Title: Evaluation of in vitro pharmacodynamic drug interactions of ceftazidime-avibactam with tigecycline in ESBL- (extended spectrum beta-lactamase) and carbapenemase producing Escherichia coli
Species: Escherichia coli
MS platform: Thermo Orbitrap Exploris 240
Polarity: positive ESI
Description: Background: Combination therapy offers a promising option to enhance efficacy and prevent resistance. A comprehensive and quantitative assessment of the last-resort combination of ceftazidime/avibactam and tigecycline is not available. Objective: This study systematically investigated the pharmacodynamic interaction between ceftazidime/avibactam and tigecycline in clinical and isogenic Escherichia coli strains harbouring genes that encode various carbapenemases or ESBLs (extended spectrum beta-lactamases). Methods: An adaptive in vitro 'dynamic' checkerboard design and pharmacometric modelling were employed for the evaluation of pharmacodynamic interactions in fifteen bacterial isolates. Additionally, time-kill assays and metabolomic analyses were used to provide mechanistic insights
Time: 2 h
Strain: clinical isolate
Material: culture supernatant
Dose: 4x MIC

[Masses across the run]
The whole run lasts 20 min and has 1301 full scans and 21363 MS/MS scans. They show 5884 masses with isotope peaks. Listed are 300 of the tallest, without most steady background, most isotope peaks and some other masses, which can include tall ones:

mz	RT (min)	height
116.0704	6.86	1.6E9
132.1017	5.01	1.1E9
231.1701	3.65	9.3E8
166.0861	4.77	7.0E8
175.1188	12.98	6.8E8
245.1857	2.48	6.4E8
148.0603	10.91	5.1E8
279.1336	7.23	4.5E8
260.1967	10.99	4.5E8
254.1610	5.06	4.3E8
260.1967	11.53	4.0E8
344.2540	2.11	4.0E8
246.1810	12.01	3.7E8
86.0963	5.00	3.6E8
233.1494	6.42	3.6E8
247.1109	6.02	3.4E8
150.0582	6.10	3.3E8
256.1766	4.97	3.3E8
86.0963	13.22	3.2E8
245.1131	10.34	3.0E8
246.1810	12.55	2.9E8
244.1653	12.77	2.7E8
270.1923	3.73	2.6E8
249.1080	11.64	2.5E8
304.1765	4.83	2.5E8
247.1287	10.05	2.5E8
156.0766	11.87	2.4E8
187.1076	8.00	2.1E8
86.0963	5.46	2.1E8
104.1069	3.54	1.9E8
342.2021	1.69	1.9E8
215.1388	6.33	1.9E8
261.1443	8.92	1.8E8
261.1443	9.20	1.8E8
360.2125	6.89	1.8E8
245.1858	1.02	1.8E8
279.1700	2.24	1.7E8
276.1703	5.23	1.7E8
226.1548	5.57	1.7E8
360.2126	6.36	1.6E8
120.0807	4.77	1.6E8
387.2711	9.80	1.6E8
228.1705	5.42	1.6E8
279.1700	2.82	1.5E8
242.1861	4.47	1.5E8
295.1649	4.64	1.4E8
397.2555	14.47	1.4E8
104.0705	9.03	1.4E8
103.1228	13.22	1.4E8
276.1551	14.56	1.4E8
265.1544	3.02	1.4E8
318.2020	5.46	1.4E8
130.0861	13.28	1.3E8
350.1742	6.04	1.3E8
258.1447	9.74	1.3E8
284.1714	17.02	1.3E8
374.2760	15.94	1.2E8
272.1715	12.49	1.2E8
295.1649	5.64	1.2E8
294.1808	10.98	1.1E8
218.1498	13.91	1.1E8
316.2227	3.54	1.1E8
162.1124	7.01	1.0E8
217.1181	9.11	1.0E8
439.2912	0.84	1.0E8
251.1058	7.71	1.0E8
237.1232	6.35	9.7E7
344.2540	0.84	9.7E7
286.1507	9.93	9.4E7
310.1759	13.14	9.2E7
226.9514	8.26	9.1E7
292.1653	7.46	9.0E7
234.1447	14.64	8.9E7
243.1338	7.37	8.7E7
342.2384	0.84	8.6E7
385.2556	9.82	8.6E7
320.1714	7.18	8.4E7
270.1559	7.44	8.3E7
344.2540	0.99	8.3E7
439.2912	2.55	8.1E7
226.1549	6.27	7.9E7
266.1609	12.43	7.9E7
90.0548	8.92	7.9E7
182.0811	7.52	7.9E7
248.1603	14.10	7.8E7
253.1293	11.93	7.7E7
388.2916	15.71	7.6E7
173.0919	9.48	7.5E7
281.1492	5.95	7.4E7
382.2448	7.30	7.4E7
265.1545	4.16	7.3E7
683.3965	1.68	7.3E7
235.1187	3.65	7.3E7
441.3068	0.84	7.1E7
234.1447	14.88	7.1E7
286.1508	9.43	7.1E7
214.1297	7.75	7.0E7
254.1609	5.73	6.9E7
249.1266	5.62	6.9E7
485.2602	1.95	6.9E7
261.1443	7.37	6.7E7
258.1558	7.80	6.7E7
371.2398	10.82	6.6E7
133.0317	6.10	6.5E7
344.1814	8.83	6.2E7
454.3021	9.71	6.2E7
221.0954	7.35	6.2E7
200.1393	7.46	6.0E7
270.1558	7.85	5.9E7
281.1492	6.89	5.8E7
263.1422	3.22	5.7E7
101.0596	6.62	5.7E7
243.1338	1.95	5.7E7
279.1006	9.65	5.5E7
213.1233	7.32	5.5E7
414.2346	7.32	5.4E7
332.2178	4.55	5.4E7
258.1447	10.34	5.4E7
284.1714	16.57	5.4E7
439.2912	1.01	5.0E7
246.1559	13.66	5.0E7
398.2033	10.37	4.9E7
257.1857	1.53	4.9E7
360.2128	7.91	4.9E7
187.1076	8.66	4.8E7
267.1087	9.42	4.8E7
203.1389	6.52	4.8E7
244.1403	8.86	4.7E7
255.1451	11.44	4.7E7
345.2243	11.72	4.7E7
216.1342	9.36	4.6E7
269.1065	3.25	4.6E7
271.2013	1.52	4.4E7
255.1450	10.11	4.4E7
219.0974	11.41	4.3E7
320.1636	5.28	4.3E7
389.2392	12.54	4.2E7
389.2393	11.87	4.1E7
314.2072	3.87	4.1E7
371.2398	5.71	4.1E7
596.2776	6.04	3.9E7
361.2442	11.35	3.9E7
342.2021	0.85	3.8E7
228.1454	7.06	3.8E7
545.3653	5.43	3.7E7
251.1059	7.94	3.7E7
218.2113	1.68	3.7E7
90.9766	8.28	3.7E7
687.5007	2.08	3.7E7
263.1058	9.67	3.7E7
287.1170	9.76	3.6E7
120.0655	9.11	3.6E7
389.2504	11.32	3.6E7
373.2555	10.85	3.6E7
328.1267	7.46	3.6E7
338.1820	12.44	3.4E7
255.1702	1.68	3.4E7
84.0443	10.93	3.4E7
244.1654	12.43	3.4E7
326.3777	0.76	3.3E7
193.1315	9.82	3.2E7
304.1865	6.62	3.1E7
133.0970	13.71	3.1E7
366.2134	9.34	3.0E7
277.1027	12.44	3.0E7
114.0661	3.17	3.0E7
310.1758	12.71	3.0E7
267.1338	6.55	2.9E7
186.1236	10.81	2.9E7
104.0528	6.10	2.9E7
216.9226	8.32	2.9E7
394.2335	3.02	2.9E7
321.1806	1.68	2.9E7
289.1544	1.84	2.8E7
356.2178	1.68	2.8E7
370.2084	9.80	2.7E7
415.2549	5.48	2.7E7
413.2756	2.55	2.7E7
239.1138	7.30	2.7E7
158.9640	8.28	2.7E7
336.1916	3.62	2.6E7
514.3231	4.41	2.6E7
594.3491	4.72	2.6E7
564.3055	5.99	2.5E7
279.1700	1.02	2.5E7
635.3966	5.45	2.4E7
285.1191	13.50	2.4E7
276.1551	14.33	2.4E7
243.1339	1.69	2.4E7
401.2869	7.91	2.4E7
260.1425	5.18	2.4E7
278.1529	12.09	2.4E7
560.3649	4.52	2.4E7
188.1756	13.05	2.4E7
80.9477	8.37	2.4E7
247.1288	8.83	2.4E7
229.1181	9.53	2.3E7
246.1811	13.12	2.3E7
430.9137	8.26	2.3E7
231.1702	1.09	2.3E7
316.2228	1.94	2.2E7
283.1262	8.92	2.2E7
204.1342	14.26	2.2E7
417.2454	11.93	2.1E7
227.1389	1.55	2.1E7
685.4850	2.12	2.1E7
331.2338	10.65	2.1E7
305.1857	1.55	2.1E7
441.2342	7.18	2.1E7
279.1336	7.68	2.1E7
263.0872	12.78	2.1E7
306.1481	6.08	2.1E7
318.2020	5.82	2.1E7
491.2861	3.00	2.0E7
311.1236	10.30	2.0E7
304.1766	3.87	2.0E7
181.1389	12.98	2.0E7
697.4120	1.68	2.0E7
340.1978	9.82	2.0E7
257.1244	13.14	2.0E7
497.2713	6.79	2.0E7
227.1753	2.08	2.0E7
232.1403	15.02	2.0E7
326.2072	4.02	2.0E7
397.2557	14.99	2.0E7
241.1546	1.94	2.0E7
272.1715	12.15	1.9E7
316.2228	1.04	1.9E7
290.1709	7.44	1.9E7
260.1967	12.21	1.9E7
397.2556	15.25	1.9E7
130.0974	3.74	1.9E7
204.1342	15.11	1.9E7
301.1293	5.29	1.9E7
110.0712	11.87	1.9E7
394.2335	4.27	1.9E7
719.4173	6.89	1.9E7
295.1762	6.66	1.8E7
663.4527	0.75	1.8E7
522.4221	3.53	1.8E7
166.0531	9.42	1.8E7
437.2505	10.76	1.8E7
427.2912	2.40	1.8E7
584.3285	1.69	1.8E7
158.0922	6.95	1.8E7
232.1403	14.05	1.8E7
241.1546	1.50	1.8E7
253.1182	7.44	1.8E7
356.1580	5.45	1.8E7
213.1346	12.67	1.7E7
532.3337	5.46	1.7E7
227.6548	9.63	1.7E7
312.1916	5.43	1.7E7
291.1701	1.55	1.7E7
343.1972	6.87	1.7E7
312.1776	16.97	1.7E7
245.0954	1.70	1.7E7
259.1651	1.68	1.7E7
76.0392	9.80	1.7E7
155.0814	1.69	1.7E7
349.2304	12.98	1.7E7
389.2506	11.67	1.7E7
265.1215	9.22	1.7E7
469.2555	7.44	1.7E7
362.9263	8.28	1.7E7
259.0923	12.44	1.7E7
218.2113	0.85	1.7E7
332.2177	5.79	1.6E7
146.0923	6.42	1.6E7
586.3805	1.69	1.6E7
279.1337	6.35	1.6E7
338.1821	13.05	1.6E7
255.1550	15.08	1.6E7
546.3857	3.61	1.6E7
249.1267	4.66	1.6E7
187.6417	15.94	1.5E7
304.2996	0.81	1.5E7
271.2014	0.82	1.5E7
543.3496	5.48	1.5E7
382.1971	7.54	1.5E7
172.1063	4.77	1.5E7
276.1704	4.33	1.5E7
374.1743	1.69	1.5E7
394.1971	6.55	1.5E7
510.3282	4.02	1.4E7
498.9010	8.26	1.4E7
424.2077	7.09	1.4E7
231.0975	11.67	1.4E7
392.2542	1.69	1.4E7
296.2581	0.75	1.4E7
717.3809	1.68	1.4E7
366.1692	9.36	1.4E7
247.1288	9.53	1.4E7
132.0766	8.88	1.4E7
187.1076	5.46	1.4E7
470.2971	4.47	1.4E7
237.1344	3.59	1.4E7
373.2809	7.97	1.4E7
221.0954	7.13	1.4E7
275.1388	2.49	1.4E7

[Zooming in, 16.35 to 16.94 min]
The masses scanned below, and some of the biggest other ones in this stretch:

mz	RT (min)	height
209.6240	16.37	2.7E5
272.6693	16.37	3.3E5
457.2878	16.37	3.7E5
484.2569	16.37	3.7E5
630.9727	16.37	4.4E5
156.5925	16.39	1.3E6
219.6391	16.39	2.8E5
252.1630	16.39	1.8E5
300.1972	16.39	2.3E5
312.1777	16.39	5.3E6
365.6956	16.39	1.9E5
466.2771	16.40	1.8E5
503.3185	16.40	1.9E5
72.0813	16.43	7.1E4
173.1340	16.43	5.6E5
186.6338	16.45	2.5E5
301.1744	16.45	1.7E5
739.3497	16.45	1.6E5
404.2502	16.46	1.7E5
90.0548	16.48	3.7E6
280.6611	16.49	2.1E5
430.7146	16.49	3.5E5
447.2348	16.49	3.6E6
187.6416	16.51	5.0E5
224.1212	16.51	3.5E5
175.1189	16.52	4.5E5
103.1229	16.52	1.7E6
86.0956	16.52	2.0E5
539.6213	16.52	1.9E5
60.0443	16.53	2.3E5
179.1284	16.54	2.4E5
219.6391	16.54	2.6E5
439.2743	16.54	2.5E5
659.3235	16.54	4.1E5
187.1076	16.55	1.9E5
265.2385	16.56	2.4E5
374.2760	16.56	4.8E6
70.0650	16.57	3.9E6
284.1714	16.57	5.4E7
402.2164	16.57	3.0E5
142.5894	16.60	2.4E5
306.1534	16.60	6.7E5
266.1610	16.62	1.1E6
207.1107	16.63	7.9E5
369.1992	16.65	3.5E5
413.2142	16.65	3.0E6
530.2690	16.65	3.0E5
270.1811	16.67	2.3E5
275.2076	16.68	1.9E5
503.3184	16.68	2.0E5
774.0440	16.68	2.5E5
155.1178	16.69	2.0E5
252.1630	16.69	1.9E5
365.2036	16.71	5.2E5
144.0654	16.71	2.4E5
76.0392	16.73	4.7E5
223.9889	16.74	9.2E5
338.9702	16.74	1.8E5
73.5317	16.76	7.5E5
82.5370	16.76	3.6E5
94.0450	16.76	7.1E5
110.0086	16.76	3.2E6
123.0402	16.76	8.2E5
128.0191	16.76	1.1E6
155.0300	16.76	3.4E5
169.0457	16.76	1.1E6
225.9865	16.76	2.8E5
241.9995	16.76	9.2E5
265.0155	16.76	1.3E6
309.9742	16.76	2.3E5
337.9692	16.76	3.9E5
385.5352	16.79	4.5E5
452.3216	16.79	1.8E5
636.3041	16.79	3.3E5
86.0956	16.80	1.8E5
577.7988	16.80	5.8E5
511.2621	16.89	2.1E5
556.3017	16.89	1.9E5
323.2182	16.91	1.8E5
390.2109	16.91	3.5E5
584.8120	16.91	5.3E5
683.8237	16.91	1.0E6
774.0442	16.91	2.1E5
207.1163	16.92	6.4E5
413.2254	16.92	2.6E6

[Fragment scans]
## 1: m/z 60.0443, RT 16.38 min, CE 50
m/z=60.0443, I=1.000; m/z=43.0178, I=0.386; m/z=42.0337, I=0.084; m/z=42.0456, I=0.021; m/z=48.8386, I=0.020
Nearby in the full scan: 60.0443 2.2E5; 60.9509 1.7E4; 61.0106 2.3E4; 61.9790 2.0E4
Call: The ion is C2H6NO+. Confidence 0.99. Likely class: Carboximidic acids and derivatives. Possibly formed in the source.
Assigned peaks:
60.0443 C2H6NO+ (precursor)
43.0178 C2H3O+
42.0337 C2H4N+

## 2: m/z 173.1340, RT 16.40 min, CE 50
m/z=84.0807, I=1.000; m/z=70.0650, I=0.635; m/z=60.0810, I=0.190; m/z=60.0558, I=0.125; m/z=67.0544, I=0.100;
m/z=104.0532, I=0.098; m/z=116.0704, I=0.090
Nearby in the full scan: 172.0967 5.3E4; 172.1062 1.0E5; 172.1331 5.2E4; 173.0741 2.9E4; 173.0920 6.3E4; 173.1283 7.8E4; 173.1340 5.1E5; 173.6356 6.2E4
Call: Fragments with one fitting formula: 67.0544 C5H7+.

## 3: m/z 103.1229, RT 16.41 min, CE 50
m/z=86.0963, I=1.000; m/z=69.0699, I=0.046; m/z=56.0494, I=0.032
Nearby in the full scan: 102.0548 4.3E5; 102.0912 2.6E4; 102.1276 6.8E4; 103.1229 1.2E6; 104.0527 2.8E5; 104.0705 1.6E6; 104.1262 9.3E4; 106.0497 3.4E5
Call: [M+H]+ of C5H14N2, probably Cadaverine, NCCCCCN. Confidence 0.86. Likely class: Organonitrogen compounds.
Structure candidates for C5H14N2 [M+H]+, most likely first:
Cadaverine, NCCCCCN (0.86)
something else (0.14)
Assigned peaks:
86.0963 C5H12N+

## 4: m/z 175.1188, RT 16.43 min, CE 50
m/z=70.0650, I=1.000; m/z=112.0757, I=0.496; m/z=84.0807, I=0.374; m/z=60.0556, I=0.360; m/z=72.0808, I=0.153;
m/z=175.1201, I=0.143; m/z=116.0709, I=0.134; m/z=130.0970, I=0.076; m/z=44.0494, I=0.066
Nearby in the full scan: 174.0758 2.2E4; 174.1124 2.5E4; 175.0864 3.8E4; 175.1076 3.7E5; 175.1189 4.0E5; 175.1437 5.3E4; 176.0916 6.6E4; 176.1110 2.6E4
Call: [M+H]+ of C6H14N4O2, probably Arginine, NC(N)=NCCCC(N)C(=O)O. Confidence 0.79. Likely class: Carboxylic acids and derivatives. The spectrum may be mixed.
Structure candidates for C6H14N4O2 [M+H]+, most likely first:
Arginine, NC(N)=NCCCC(N)C(=O)O (0.79)
something else (0.21)
Assigned peaks:
175.1201 C6H15N4O2+ (precursor)
130.0970 C5H12N3O+
116.0709 C5H10NO2+ from *CCCC(N)C(=O)O
84.0807 C5H10N+
72.0808 C4H10N+
70.0650 C4H8N+
44.0494 C2H6N+

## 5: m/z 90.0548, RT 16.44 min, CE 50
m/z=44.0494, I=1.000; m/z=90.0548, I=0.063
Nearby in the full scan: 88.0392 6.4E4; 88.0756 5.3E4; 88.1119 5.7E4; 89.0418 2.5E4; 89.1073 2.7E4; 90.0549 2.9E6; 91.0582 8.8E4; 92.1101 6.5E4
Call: [M+H]+ of C3H7NO2; best candidate, uncertain: Alanine, CC(N)C(=O)O. Confidence 0.51. Likely class: Carboxylic acids and derivatives.
Structure candidates for C3H7NO2 [M+H]+, most likely first:
Alanine, CC(N)C(=O)O (0.51)
Sarcosine, CNCC(=O)O (0.13)
something else (0.36)
Assigned peaks:
90.0548 C3H8NO2+ (precursor)
44.0494 C2H6N+

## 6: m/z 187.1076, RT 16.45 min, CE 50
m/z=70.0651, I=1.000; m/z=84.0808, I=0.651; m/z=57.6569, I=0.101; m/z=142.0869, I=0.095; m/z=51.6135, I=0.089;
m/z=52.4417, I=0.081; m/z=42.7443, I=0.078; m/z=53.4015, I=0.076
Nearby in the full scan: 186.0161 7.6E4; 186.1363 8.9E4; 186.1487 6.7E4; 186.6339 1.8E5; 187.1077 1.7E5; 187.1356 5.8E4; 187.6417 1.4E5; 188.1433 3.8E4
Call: Likely formula C8H14N2O3 ([M+H]+, ion C8H15N2O3+). Confidence 0.85. The spectrum may be mixed.
Structure candidates for C8H14N2O3 [M+H]+, most likely first:
Alanyl-proline, CC(N)C(=O)N1CCCC1C(=O)O (0.14)
H-pro-ala-oh, CC(NC(=O)C1CCCN1)C(=O)O (0.04)
something else (0.82)
Assigned peaks:
142.0869 C7H12NO2+
84.0808 C5H10N+
70.0651 C4H8N+

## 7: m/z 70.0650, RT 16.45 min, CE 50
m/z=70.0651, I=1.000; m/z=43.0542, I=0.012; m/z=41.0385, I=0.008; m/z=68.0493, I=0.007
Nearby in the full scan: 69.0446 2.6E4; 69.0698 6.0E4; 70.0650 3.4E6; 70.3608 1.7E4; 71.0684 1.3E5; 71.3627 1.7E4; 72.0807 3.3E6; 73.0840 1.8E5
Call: The ion is C4H8N+. Confidence 0.99.
Assigned peaks:
70.0651 C4H8N+ (precursor)
43.0542 C3H7+
41.0385 C3H5+

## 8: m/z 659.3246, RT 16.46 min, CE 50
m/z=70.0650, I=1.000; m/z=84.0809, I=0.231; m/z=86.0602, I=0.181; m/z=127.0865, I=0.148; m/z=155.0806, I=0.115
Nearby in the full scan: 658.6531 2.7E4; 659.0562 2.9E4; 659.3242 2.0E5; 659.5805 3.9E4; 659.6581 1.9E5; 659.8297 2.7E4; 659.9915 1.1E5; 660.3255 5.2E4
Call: Fragments with one fitting formula: 127.0865 C6H11N2O+, 86.0602 C4H8NO+, 84.0809 C5H10N+, 70.0650 C4H8N+. Commonly read as 84.0809 (lysine or pipecolate immonium), 70.0650 (proline immonium), though other structures fit. The spectrum may be mixed.

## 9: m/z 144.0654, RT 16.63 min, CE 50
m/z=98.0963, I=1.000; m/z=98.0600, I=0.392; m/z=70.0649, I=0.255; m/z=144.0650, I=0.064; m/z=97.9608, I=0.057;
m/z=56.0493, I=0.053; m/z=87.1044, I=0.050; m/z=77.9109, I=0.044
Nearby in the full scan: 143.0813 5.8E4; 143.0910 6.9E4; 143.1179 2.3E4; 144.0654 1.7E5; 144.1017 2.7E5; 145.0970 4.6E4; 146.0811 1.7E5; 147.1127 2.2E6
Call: Likely formula C6H9NO3 ([M+H]+, ion C6H10NO3+). Much of the strong signal is not assigned to this ion. The spectrum may be mixed.

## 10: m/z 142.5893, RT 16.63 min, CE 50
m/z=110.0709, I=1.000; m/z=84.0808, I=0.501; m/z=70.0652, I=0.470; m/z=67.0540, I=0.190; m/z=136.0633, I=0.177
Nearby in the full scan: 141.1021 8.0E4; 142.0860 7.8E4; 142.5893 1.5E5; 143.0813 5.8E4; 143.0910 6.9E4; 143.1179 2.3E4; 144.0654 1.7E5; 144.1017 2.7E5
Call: No confident match or formula.

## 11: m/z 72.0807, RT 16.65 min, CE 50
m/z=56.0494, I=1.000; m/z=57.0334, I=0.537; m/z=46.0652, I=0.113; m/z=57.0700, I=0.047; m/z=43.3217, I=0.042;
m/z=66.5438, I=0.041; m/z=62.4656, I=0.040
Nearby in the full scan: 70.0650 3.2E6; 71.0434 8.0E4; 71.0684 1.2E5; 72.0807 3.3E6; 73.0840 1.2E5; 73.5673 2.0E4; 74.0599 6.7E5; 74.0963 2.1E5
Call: The ion is C4H10N+. Possibly formed in the source. Confidence 0.99.
Assigned peaks:
56.0494 C3H6N+
46.0652 C2H8N+

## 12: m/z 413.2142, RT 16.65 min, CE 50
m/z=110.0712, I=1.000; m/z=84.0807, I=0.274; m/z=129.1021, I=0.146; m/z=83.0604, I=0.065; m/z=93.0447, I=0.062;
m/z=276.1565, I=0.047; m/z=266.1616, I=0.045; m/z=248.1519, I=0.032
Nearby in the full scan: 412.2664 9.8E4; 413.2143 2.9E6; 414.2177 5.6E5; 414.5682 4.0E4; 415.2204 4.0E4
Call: [M+H]+ of C17H28N6O6; a weak lead is NCCCCC(NC(=O)C(N)Cc1cnc[nH]1)C(=O)NC(CCC(=O)O)C(=O)O or something close to it. Confidence 0.60. Likely class: Polypeptides.
Assigned peaks:
266.1616 C12H20N5O2+
129.1021 C6H13N2O+
110.0712 C5H8N3+
93.0447 C5H5N2+
84.0807 C5H10N+
83.0604 C4H7N2+

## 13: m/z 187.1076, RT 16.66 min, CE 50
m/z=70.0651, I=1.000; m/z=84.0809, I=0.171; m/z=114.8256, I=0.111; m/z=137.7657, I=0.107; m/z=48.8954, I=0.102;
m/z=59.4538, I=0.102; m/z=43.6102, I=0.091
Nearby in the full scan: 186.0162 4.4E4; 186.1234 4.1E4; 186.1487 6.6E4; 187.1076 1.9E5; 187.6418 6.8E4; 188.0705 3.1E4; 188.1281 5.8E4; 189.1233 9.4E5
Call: Likely formula C8H14N2O3 ([M+H]+, ion C8H15N2O3+). Confidence 0.85. Likely class: Carboxylic acids and derivatives.
Structure candidates for C8H14N2O3 [M+H]+, most likely first:
Alanyl-proline, CC(N)C(=O)N1CCCC1C(=O)O (0.23)
H-pro-ala-oh, CC(NC(=O)C1CCCN1)C(=O)O (0.03)
something else (0.74)
Assigned peaks:
84.0809 C5H10N+
70.0651 C4H8N+

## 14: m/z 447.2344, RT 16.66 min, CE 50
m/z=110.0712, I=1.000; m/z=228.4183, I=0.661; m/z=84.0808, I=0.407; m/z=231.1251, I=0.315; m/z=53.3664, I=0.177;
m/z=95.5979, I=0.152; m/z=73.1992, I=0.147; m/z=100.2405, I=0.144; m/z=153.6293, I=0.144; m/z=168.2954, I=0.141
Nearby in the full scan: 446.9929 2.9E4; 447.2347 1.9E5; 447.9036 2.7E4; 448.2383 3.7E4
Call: [M+H]+ of C21H30N6O5; probably NCCCCC(N)C(=O)NC(Cc1cnc[nH]1)C(=O)NC(Cc1ccc(O)cc1)C(=O)O or a near isomer. Confidence 0.72. Likely class: Polypeptides.
Assigned peaks:
231.1251 C14H17NO2+•
110.0712 C5H8N3+
84.0808 C5H10N+

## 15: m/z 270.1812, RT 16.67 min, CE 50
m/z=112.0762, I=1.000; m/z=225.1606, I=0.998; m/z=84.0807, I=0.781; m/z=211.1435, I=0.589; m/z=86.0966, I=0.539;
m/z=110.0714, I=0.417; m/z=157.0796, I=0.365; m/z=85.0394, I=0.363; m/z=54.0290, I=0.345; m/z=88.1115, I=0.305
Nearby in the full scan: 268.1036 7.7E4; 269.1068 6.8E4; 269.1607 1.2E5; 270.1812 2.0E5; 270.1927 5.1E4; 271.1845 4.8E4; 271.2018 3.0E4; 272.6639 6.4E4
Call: Best ion formula, uncertain: C13H24N3O3+. Confidence 0.58.
Assigned peaks:
225.1606 C12H21N2O2+
211.1435 C11H19N2O2+
112.0762 C6H10NO+
110.0714 C5H8N3+
88.1115 C5H14N+
86.0966 C5H12N+
85.0394 C3H5N2O+
84.0807 C5H10N+

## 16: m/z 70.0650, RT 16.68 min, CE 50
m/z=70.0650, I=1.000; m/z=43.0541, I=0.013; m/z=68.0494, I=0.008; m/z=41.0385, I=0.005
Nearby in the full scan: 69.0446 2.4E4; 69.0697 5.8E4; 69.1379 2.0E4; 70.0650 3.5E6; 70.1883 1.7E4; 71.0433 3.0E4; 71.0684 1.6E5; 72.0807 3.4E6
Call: The ion is C4H8N+. Confidence 0.99.
Assigned peaks:
70.0650 C4H8N+ (precursor)
43.0541 C3H7+
41.0385 C3H5+

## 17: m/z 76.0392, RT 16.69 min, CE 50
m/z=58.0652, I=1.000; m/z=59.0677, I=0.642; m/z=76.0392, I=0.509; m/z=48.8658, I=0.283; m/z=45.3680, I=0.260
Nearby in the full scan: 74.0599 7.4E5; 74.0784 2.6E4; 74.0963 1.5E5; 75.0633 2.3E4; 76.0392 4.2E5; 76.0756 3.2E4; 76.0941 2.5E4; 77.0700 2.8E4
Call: Best ion formula, uncertain: C2H6NO2+. Much of the strong signal is not assigned to this ion.

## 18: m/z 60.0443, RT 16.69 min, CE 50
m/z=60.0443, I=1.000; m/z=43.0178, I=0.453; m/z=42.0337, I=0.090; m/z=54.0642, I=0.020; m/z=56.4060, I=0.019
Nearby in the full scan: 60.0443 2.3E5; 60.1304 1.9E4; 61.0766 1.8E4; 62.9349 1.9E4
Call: The ion is C2H6NO+. Confidence 0.99.
Structure candidates for C2H5NO [M+H]+, most likely first:
N-Methylformamide, CNC=O (0.07)
Aminoacetaldehyde, NCC=O (0.04)
Acetamide, CC(N)=O (0.04)
something else (0.85)
Assigned peaks:
60.0443 C2H6NO+ (precursor)
43.0178 C2H3O+
42.0337 C2H4N+

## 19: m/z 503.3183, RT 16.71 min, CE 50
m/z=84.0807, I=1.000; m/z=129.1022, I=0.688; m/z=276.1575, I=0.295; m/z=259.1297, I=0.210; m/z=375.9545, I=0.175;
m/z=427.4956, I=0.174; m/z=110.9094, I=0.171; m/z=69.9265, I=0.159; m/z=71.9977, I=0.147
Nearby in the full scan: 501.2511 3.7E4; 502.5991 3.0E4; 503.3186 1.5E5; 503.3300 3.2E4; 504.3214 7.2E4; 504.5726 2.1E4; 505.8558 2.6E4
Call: Fragments with one fitting formula: 129.1022 C6H13N2O+, 84.0807 C5H10N+. Commonly read as 84.0807 (lysine or pipecolate immonium), though other structures fit. Candidate ion formulas, none certain: C22H43N6O7+, score 0.15.

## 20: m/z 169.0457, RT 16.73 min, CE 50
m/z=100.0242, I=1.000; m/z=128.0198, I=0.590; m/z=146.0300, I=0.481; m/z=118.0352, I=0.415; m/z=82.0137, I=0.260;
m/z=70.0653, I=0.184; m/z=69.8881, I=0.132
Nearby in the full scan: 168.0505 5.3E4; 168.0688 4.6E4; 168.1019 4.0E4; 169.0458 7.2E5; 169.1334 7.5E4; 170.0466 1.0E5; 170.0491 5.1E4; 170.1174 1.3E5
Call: Reads as magnesium adduct ion (MgC5H9N2O3+). Confidence 0.91.

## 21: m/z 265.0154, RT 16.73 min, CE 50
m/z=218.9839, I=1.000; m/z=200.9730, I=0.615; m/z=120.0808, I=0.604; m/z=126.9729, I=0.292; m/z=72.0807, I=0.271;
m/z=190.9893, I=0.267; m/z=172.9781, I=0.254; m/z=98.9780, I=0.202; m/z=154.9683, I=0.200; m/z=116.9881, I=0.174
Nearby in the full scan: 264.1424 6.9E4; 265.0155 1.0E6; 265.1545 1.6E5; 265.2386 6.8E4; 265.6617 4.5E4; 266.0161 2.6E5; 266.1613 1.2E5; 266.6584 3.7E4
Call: Likely inorganic or metal-containing ion. Confidence 0.80.

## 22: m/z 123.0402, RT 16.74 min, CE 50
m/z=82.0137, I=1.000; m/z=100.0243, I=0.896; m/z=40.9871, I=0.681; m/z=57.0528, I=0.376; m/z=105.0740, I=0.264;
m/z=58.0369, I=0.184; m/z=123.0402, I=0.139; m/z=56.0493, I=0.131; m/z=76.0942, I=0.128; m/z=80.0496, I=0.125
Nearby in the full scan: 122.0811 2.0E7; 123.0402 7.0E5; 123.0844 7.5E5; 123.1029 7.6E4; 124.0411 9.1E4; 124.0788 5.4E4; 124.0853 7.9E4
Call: Reads as magnesium adduct ion (MgC4H7N2O+). Confidence 0.83. The spectrum may be mixed.

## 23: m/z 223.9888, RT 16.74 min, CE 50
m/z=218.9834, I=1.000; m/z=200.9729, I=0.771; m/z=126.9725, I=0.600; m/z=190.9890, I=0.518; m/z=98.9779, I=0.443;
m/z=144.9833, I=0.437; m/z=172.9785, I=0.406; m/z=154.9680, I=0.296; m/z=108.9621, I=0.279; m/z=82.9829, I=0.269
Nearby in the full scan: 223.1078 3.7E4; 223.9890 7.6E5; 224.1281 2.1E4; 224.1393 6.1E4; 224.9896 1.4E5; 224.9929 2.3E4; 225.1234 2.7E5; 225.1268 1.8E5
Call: Likely inorganic or metal-containing ion. Confidence 0.80.

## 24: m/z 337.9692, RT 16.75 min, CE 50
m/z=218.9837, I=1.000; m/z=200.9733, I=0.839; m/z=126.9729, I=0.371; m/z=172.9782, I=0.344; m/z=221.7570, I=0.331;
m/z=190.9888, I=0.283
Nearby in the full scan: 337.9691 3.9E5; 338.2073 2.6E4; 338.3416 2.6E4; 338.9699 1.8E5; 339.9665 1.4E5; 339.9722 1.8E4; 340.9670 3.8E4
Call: Likely inorganic or metal-containing ion. Confidence 0.80.

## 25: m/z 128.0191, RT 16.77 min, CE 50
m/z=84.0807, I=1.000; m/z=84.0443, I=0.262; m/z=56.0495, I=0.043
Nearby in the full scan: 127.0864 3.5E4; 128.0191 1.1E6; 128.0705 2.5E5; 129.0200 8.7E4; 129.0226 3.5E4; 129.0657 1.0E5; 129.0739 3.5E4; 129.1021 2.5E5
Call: No confident match or formula.

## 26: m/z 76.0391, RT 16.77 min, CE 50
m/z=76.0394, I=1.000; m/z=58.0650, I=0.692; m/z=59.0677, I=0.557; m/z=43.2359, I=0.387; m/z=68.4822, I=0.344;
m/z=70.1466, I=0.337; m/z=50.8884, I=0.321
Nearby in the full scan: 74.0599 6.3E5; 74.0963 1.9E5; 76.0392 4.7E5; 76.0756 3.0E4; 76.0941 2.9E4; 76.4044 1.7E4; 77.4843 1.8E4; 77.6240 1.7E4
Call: Best ion formula, uncertain: C2H6NO2+. Much of the strong signal is not assigned to this ion.

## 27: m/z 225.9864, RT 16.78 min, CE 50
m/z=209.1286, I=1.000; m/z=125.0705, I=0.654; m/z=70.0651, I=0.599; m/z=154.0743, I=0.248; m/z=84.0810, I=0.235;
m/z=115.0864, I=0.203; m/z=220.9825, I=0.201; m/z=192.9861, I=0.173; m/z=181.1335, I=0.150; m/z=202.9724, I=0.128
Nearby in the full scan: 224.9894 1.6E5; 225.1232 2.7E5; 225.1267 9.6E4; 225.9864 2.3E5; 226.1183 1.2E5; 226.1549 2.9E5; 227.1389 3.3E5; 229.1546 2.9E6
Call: Unassigned. The spectrum may be mixed.

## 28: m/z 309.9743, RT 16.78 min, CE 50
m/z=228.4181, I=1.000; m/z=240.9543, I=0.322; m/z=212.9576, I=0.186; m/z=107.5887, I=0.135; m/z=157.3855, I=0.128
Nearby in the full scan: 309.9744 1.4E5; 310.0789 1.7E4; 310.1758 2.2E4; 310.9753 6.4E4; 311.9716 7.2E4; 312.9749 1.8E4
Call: Likely inorganic or metal-containing ion. Confidence 0.80.

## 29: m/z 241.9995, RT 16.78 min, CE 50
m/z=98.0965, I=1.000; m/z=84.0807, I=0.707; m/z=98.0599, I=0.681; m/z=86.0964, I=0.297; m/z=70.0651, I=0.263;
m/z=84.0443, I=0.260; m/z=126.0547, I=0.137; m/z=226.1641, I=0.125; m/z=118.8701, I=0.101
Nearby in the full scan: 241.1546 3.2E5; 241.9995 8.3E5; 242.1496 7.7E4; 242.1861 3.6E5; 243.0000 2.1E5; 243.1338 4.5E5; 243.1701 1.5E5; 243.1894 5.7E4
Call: Unknown.

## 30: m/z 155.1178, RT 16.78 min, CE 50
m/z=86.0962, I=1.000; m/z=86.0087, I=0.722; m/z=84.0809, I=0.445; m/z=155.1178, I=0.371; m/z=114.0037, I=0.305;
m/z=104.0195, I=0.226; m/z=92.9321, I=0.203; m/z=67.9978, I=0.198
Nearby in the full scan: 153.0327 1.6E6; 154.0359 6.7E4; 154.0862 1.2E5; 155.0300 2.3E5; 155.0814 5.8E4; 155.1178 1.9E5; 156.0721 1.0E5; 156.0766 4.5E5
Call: The ion is C8H15N2O+. The spectrum may be mixed.

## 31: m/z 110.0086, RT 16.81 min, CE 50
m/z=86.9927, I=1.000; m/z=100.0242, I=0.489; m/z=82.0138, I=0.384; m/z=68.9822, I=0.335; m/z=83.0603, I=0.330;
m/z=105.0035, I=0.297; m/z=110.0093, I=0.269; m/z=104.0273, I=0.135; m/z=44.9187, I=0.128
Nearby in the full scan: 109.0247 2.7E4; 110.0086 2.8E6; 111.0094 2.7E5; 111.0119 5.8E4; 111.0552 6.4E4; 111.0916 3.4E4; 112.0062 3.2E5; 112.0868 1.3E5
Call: Reads as magnesium adduct ion (MgC3H4NO2+). Confidence 0.80.

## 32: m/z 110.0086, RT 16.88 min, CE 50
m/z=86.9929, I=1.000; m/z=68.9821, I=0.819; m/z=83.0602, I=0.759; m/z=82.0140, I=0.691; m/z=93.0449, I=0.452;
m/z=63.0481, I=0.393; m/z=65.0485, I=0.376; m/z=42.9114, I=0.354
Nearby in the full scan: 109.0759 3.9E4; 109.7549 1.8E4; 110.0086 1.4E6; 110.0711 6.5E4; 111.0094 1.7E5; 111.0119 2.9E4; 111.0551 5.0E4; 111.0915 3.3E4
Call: Reads as magnesium adduct ion (MgC3H4NO2+). Confidence 0.68.

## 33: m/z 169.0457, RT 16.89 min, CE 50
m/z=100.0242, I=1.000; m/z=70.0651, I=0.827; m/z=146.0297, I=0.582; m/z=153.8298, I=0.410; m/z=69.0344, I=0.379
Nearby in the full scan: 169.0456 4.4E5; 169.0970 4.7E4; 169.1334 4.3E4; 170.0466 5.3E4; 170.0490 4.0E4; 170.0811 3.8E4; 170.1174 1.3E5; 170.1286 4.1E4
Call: Reads as magnesium adduct ion (MgC5H9N2O3+). This scan alone may not settle the call. Confidence 0.89.

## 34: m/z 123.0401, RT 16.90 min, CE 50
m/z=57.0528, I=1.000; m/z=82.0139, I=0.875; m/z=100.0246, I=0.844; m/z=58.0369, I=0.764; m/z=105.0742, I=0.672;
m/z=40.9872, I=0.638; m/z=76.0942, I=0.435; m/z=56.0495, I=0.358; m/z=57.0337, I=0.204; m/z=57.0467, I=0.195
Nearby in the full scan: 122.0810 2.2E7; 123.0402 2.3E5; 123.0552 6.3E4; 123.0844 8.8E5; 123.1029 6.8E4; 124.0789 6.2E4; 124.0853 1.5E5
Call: Reads as magnesium adduct ion (MgC4H7N2O+). Confidence 0.83. The spectrum may be mixed.

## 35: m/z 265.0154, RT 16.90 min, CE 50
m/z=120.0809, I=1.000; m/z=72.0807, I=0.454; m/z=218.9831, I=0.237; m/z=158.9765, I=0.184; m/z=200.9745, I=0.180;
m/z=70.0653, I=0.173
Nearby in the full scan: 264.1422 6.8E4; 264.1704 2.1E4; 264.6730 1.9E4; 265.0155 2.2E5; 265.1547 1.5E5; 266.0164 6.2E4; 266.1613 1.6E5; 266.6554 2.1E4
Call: Likely inorganic or metal-containing ion. This scan alone may not settle the call. Confidence 0.78.

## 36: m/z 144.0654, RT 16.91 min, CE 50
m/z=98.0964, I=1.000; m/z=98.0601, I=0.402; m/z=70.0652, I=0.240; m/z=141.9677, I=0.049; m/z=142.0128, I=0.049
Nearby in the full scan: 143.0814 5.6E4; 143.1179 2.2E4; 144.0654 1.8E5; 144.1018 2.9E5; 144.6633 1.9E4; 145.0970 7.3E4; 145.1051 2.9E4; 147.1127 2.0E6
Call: The ion is C6H10NO3+. Much of the strong signal is not assigned to this ion. The spectrum may be mixed.

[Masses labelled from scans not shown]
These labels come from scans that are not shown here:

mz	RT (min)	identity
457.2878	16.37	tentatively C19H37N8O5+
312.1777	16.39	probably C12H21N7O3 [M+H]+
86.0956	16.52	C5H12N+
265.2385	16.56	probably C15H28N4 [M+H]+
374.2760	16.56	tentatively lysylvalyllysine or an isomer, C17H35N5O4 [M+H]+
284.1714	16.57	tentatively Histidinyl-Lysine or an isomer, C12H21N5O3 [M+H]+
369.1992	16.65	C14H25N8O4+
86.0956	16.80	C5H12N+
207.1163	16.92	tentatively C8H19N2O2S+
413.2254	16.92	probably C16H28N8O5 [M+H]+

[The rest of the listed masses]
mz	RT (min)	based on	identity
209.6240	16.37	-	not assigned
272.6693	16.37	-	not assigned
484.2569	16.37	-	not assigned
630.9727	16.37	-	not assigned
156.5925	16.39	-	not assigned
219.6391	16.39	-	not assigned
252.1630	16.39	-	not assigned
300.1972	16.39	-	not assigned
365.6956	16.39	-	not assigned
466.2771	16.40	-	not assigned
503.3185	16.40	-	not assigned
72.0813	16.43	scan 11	C4H10N+
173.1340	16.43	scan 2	not assigned
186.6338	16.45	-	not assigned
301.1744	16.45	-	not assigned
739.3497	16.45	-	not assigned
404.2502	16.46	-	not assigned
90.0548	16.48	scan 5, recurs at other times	tentatively Alanine, C3H7NO2 [M+H]+ (perhaps background, or a peak's tail)
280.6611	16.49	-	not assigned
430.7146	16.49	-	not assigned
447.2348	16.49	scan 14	likely NCCCCC(N)C(=O)NC(Cc1cnc[nH]1)C(=O)NC(Cc1ccc(O)cc1)C(=O)O or an isomer, C21H30N6O5 [M+H]+
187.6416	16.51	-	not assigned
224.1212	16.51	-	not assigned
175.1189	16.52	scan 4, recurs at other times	likely Arginine, C6H14N4O2 [M+H]+ (the spectrum may be mixed) (perhaps background, or a peak's tail)
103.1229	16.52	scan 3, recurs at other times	likely Cadaverine, C5H14N2 [M+H]+ (perhaps background, or a peak's tail)
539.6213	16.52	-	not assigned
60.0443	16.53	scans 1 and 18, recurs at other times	C2H6NO+ (perhaps background, or a peak's tail)
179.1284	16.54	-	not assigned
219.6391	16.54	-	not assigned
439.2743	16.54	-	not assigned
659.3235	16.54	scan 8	not assigned
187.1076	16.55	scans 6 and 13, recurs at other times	probably C8H14N2O3 [M+H]+ (the spectrum may be mixed) (perhaps background, or a peak's tail)
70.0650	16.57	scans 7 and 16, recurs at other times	C4H8N+ (perhaps background, or a peak's tail)
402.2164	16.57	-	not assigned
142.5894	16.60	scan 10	not assigned
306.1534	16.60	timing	probably [M+Na]+ of the molecule that gives 284.1714 (tentatively Histidinyl-Lysine or an isomer)
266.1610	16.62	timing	probably [M+H-H2O]+ of the molecule that gives 284.1714 (tentatively Histidinyl-Lysine or an isomer)
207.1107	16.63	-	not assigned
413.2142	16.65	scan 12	tentatively NCCCCC(NC(=O)C(N)Cc1cnc[nH]1)C(=O)NC(CCC(=O)O)C(=O)O or an isomer, C17H28N6O6 [M+H]+
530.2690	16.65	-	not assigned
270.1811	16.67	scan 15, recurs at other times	tentatively C13H24N3O3+ (perhaps background, or a peak's tail)
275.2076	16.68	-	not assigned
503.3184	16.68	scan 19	not assigned
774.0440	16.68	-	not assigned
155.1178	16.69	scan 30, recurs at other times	probably C8H15N2O+ (the spectrum may be mixed) (perhaps background, or a peak's tail)
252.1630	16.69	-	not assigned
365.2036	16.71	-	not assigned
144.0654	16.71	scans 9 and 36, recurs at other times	probably C6H9NO3 [M+H]+ (the spectrum may be mixed) (perhaps background, or a peak's tail)
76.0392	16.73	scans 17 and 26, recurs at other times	tentatively C2H6NO2+ (the spectrum may be mixed) (perhaps background, or a peak's tail)
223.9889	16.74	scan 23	probably an inorganic or metal-containing ion
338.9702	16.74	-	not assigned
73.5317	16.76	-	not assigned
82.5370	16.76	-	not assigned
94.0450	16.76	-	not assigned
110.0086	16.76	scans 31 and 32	probably a magnesium adduct ion
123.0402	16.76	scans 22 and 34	probably a magnesium adduct ion
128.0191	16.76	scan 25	not assigned
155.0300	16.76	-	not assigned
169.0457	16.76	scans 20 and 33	probably a magnesium adduct ion
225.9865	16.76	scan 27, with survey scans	probably an isotope peak of 223.9889
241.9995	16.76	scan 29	not assigned
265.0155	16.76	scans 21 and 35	probably an inorganic or metal-containing ion
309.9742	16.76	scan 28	probably an inorganic or metal-containing ion
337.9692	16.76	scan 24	probably an inorganic or metal-containing ion
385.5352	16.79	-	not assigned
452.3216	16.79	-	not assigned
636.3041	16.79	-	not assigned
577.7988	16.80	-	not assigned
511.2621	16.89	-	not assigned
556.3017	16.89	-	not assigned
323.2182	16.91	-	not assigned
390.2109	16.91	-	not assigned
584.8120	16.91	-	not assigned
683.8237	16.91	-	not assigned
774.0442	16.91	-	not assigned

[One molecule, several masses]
- At 16.57 min, 3 masses probably come from one molecule, tentatively Histidinyl-Lysine or an isomer (C12H21N5O3): 284.1714 [M+H]+, 306.1534 [M+Na]+ and 266.1610 [M+H-H2O]+.